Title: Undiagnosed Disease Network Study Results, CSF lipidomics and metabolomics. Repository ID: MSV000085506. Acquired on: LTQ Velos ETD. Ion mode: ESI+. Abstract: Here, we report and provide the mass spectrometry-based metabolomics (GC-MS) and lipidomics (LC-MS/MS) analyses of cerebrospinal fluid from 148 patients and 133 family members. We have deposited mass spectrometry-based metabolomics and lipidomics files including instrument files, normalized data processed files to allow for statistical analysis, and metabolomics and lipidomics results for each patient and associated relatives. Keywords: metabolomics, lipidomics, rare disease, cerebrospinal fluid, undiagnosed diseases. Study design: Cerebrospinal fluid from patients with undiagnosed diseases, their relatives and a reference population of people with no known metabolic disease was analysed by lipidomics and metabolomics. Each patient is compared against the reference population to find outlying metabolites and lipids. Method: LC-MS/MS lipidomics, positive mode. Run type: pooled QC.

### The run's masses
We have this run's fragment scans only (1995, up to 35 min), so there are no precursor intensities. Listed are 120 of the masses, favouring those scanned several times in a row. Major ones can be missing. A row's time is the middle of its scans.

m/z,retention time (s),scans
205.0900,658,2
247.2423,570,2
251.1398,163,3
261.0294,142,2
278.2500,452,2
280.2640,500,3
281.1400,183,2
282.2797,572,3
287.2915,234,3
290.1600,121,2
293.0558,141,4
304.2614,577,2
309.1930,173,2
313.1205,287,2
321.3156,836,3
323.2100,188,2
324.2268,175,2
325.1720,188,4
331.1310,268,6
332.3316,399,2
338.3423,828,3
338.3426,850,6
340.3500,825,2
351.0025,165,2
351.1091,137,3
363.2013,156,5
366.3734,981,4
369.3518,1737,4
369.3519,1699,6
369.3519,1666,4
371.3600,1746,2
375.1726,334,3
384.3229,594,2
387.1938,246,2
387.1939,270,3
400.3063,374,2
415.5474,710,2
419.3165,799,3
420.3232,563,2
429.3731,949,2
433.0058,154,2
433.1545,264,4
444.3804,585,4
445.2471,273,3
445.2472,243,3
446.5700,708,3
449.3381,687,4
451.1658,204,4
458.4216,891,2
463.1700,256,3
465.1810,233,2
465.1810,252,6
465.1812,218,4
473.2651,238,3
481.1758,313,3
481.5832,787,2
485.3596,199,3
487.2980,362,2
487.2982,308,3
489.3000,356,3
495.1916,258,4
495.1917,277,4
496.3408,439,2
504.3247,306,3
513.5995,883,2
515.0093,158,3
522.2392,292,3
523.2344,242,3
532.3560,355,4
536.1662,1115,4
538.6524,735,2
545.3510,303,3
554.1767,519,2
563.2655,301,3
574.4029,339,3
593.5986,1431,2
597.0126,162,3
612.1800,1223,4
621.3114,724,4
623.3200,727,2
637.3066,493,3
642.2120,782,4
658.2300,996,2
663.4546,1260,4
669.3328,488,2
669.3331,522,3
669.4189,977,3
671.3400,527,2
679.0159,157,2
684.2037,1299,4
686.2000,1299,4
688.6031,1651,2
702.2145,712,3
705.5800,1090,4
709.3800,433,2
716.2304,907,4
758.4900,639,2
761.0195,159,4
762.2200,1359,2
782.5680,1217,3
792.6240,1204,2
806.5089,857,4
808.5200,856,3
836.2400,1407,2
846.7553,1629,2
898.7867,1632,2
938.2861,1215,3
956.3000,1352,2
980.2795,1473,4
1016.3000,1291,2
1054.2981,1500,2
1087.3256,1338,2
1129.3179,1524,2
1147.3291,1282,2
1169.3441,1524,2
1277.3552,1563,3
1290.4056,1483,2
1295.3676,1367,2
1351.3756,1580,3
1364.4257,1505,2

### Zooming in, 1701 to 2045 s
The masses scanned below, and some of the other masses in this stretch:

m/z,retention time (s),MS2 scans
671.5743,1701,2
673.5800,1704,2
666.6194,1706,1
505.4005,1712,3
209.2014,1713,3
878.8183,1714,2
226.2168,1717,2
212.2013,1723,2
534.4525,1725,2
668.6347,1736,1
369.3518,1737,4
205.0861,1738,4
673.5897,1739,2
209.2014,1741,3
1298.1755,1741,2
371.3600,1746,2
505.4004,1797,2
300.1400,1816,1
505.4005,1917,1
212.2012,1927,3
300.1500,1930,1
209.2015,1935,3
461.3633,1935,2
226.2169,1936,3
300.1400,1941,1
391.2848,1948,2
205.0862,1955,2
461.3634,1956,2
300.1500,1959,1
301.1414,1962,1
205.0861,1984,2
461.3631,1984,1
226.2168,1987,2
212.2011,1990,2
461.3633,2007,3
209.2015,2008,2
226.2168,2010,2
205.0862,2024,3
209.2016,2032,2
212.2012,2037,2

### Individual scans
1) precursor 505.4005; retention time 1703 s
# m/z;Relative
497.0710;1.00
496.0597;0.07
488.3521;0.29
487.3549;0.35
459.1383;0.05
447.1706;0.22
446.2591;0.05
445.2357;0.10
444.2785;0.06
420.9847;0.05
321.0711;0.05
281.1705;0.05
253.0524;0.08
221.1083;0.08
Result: Tentative composition C30H53N2O4+. A better scan would help confirm this. Some main peaks are unassigned, so the spectrum may be mixed.

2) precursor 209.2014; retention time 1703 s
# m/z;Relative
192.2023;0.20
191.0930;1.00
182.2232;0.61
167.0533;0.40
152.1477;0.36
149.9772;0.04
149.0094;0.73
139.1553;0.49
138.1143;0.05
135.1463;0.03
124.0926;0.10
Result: The ion is C13H25N2+. A better scan would help confirm this. Some main peaks are unassigned, so the spectrum may be mixed.

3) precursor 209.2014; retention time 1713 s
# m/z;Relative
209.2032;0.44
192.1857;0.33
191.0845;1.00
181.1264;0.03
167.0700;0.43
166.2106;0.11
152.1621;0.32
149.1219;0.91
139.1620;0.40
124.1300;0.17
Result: The ion is C13H25N2+. A better scan would help confirm this. Some main peaks are unassigned, so the spectrum may be mixed.

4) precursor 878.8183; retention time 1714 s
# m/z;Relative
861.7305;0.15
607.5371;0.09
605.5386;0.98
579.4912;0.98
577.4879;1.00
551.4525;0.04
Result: Tentative composition C55H108NO6+.

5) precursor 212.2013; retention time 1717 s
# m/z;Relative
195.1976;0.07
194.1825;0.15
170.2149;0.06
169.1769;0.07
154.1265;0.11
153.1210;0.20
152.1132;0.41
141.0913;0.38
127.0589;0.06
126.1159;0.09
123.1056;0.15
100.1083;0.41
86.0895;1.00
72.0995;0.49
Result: Tentative composition C13H26NO+. Some main peaks are unassigned, so the spectrum may be mixed.

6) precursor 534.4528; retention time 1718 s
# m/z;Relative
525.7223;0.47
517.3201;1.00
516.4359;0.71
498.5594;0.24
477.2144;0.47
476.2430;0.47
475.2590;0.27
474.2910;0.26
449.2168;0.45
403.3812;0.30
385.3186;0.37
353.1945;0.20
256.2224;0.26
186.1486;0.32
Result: Tentative composition C33H60NO4+.

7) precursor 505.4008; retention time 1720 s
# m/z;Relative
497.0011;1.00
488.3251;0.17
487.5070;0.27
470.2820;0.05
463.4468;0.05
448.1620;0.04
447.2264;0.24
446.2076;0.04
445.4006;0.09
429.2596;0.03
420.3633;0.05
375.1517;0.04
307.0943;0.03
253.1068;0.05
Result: Tentative composition C30H53N2O4+. A better scan would help confirm this. Some main peaks are unassigned, so the spectrum may be mixed.

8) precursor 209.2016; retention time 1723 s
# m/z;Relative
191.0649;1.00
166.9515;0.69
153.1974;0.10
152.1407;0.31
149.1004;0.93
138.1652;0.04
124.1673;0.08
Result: The ion is C13H25N2+. A better scan would help confirm this. Some main peaks are unassigned, so the spectrum may be mixed.

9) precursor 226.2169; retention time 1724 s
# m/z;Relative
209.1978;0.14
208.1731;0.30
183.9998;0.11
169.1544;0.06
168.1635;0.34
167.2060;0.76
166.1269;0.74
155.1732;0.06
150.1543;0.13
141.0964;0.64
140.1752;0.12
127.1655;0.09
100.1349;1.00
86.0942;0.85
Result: Tentative composition C14H28NO+. A better scan would help confirm this. Some main peaks are unassigned, so the spectrum may be mixed.

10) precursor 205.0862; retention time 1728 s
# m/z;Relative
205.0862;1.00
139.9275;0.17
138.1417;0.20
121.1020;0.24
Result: Tentative composition C12H13O3+.

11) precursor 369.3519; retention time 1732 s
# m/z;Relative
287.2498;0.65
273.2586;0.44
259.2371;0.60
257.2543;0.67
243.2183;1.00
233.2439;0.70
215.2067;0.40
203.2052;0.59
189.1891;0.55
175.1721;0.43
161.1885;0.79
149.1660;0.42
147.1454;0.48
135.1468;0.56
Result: Tentative composition C27H45+. A better scan would help confirm this. Some main peaks are unassigned, so the spectrum may be mixed.

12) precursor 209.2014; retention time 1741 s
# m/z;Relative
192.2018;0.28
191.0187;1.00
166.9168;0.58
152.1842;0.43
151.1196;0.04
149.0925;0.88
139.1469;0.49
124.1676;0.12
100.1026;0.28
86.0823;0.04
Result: The ion is C13H25N2+. A better scan would help confirm this. Some main peaks are unassigned, so the spectrum may be mixed.

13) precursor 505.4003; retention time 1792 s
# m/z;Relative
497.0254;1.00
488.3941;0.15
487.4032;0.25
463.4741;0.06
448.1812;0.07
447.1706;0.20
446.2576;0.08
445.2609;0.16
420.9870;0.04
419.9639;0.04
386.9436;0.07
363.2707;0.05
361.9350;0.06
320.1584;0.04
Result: Tentative composition C30H53N2O4+. A better scan would help confirm this. Some main peaks are unassigned, so the spectrum may be mixed.

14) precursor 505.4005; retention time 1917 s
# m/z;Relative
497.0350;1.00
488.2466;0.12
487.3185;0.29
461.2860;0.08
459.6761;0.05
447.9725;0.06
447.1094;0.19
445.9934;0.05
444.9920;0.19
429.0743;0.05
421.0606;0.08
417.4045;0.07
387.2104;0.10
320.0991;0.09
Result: Tentative composition C30H53N2O4+. A better scan would help confirm this. Some main peaks are unassigned, so the spectrum may be mixed.

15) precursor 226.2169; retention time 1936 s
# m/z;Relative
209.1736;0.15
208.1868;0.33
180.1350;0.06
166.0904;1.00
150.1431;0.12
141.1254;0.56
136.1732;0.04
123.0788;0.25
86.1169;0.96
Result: Tentative composition C14H28NO+. A better scan would help confirm this. Some main peaks are unassigned, so the spectrum may be mixed.

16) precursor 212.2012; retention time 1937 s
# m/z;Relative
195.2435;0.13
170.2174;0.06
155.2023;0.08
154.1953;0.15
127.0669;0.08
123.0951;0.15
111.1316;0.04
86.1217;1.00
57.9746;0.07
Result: Tentative composition C13H26NO+. Some main peaks are unassigned, so the spectrum may be mixed.

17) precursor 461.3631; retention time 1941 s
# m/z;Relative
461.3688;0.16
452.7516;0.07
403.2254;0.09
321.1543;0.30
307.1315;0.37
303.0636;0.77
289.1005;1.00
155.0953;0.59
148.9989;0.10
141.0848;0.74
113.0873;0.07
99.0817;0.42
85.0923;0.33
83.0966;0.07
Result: Tentative composition C29H49O4+. A better scan would help confirm this. Some main peaks are unassigned, so the spectrum may be mixed.

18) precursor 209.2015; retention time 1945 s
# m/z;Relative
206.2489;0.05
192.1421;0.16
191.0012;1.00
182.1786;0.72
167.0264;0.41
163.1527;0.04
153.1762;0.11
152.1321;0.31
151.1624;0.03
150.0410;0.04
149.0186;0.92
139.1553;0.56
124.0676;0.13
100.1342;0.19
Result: Tentative composition C13H25N2+. A better scan would help confirm this. Some main peaks are unassigned, so the spectrum may be mixed.

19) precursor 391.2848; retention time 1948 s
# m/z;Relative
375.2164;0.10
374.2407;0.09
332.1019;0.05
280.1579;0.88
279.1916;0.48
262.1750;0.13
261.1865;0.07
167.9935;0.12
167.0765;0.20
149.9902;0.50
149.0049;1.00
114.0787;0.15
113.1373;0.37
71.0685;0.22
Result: Tentative composition C24H39O4+. A better scan would help confirm this. Some main peaks are unassigned, so the spectrum may be mixed.

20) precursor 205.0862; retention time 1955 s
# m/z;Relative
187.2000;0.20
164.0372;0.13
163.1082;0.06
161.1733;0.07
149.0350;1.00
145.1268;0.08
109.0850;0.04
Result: Tentative composition C12H13O3+. A better scan would help confirm this. Some main peaks are unassigned, so the spectrum may be mixed.

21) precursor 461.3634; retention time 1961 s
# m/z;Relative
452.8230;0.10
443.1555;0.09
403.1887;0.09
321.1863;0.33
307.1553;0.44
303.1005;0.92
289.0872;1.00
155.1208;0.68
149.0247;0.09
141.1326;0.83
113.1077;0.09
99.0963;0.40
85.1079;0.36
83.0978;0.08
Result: Tentative composition C29H49O4+. A better scan would help confirm this. Some main peaks are unassigned, so the spectrum may be mixed.

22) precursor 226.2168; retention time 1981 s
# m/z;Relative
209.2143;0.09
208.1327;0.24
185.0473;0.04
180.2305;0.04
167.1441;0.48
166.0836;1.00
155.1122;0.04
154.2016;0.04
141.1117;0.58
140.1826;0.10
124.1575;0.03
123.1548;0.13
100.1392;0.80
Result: Mass differences fit C3H9N to 167.1441. Fragments with one fitting formula: 167.1441 C11H19O+. No confident formula. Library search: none.

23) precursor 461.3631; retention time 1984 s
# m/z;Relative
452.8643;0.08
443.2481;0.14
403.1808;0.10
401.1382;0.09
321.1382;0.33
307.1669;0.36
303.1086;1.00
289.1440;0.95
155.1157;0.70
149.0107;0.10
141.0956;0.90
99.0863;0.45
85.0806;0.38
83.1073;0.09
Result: Tentative composition C29H49O4+. Another ion of the same compound would help confirm this. Some main peaks are unassigned, so the spectrum may be mixed.

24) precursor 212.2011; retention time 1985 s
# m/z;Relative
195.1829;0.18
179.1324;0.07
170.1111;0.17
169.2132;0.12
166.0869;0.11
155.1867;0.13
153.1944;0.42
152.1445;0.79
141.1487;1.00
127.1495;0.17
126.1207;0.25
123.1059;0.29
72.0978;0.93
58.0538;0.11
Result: Tentative composition C13H26NO+. Some main peaks are unassigned, so the spectrum may be mixed.

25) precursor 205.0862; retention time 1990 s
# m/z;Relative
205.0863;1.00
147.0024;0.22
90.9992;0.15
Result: Tentative composition C12H13O3+. A better scan would help confirm this.

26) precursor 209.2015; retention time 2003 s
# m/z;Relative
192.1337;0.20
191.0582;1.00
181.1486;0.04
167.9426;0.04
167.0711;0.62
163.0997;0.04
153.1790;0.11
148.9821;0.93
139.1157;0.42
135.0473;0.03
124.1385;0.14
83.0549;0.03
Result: Tentative composition C13H25N2+. A better scan would help confirm this. Some main peaks are unassigned, so the spectrum may be mixed.

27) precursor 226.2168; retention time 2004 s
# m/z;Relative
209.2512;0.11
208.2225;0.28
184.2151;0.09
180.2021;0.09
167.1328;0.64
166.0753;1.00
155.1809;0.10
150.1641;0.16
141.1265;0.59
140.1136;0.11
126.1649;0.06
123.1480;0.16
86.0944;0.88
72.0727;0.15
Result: Tentative composition C14H28NO+. A better scan would help confirm this. Some main peaks are unassigned, so the spectrum may be mixed.

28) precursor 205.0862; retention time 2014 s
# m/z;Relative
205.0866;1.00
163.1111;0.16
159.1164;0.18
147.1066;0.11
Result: Tentative composition C12H13O3+. A better scan would help confirm this.

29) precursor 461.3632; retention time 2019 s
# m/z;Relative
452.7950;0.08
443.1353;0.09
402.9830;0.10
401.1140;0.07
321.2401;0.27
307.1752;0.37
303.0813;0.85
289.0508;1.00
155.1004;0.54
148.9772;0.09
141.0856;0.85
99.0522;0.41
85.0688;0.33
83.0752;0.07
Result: Tentative composition C29H49O4+. Another ion of the same compound would help confirm this. Some main peaks are unassigned, so the spectrum may be mixed.

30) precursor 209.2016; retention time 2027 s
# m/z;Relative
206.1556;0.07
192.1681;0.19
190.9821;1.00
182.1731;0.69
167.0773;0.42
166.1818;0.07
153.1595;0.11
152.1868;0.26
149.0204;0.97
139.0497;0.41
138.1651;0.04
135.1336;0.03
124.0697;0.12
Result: Reads as siloxane background ion. A better scan would help confirm this.

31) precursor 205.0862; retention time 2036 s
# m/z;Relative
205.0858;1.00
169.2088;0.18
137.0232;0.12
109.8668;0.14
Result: Tentative composition C12H13O3+. A better scan would help confirm this.

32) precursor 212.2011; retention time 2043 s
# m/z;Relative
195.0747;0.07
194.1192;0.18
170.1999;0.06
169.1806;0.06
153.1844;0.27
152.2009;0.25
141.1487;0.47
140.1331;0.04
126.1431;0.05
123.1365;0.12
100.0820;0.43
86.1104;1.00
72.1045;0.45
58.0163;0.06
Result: Tentative composition C13H26NO+. Some main peaks are unassigned, so the spectrum may be mixed.

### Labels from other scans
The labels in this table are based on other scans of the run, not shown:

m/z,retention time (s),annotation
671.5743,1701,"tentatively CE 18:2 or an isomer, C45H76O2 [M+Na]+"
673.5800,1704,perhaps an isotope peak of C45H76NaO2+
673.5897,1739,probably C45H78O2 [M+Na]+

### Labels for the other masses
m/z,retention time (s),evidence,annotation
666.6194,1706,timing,probably [M+NH4]+ of the molecule that gives 671.5743 (tentatively CE 18:2 or an isomer)
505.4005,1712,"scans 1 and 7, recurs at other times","tentatively C30H53N2O4+ (the spectrum may be mixed) (perhaps background, or a peak's tail)"
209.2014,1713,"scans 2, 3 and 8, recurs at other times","probably C13H25N2+ (the spectrum may be mixed) (perhaps background, or a peak's tail)"
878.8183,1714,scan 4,tentatively C55H108NO6+
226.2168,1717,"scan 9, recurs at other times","tentatively C14H28NO+ (the spectrum may be mixed) (perhaps background, or a peak's tail)"
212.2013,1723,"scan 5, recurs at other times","tentatively C13H26NO+ (the spectrum may be mixed) (perhaps background, or a peak's tail)"
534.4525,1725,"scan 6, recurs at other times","tentatively C33H60NO4+ (perhaps background, or a peak's tail)"
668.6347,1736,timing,probably [M+NH4]+ of the molecule that gives 673.5897 (C45H78O2)
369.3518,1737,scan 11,tentatively C27H45+ (the spectrum may be mixed)
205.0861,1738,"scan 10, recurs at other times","tentatively C12H13O3+ (perhaps background, or a peak's tail)"
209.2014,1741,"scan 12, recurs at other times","probably C13H25N2+ (the spectrum may be mixed) (perhaps background, or a peak's tail)"
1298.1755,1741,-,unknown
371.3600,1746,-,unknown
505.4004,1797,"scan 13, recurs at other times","tentatively C30H53N2O4+ (the spectrum may be mixed) (perhaps background, or a peak's tail)"
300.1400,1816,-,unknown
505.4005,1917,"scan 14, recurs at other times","tentatively C30H53N2O4+ (the spectrum may be mixed) (perhaps background, or a peak's tail)"
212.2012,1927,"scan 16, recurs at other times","tentatively C13H26NO+ (the spectrum may be mixed) (perhaps background, or a peak's tail)"
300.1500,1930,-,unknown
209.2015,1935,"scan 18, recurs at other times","tentatively C13H25N2+ (the spectrum may be mixed) (perhaps background, or a peak's tail)"
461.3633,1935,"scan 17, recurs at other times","tentatively C29H49O4+ (the spectrum may be mixed) (perhaps background, or a peak's tail)"
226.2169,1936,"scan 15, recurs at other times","tentatively C14H28NO+ (the spectrum may be mixed) (perhaps background, or a peak's tail)"
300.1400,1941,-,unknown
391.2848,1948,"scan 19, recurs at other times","tentatively C24H39O4+ (the spectrum may be mixed) (perhaps background, or a peak's tail)"
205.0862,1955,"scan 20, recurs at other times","tentatively C12H13O3+ (the spectrum may be mixed) (perhaps background, or a peak's tail)"
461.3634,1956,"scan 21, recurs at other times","tentatively C29H49O4+ (the spectrum may be mixed) (perhaps background, or a peak's tail)"
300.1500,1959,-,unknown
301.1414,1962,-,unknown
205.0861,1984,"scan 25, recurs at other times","tentatively C12H13O3+ (perhaps background, or a peak's tail)"
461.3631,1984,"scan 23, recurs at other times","tentatively C29H49O4+ (the spectrum may be mixed) (perhaps background, or a peak's tail)"
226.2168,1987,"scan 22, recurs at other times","unknown (perhaps background, or a peak's tail)"
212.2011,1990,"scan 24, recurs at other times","tentatively C13H26NO+ (the spectrum may be mixed) (perhaps background, or a peak's tail)"
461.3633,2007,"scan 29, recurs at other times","tentatively C29H49O4+ (the spectrum may be mixed) (perhaps background, or a peak's tail)"
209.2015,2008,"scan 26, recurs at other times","tentatively C13H25N2+ (the spectrum may be mixed) (perhaps background, or a peak's tail)"
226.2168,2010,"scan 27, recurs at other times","tentatively C14H28NO+ (the spectrum may be mixed) (perhaps background, or a peak's tail)"
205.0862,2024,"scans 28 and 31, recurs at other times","tentatively C12H13O3+ (perhaps background, or a peak's tail)"
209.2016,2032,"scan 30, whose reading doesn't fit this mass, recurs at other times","unknown (perhaps background, or a peak's tail)"
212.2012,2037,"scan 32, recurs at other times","tentatively C13H26NO+ (the spectrum may be mixed) (perhaps background, or a peak's tail)"

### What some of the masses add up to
- At 1701 s, 2 masses probably come from one molecule, tentatively CE 18:2 or an isomer (C45H76O2): 671.5743 [M+Na]+ and 666.6194 [M+NH4]+.
- At 1739 s, 2 masses probably come from one molecule, C45H78O2: 673.5897 [M+Na]+ and 668.6347 [M+NH4]+.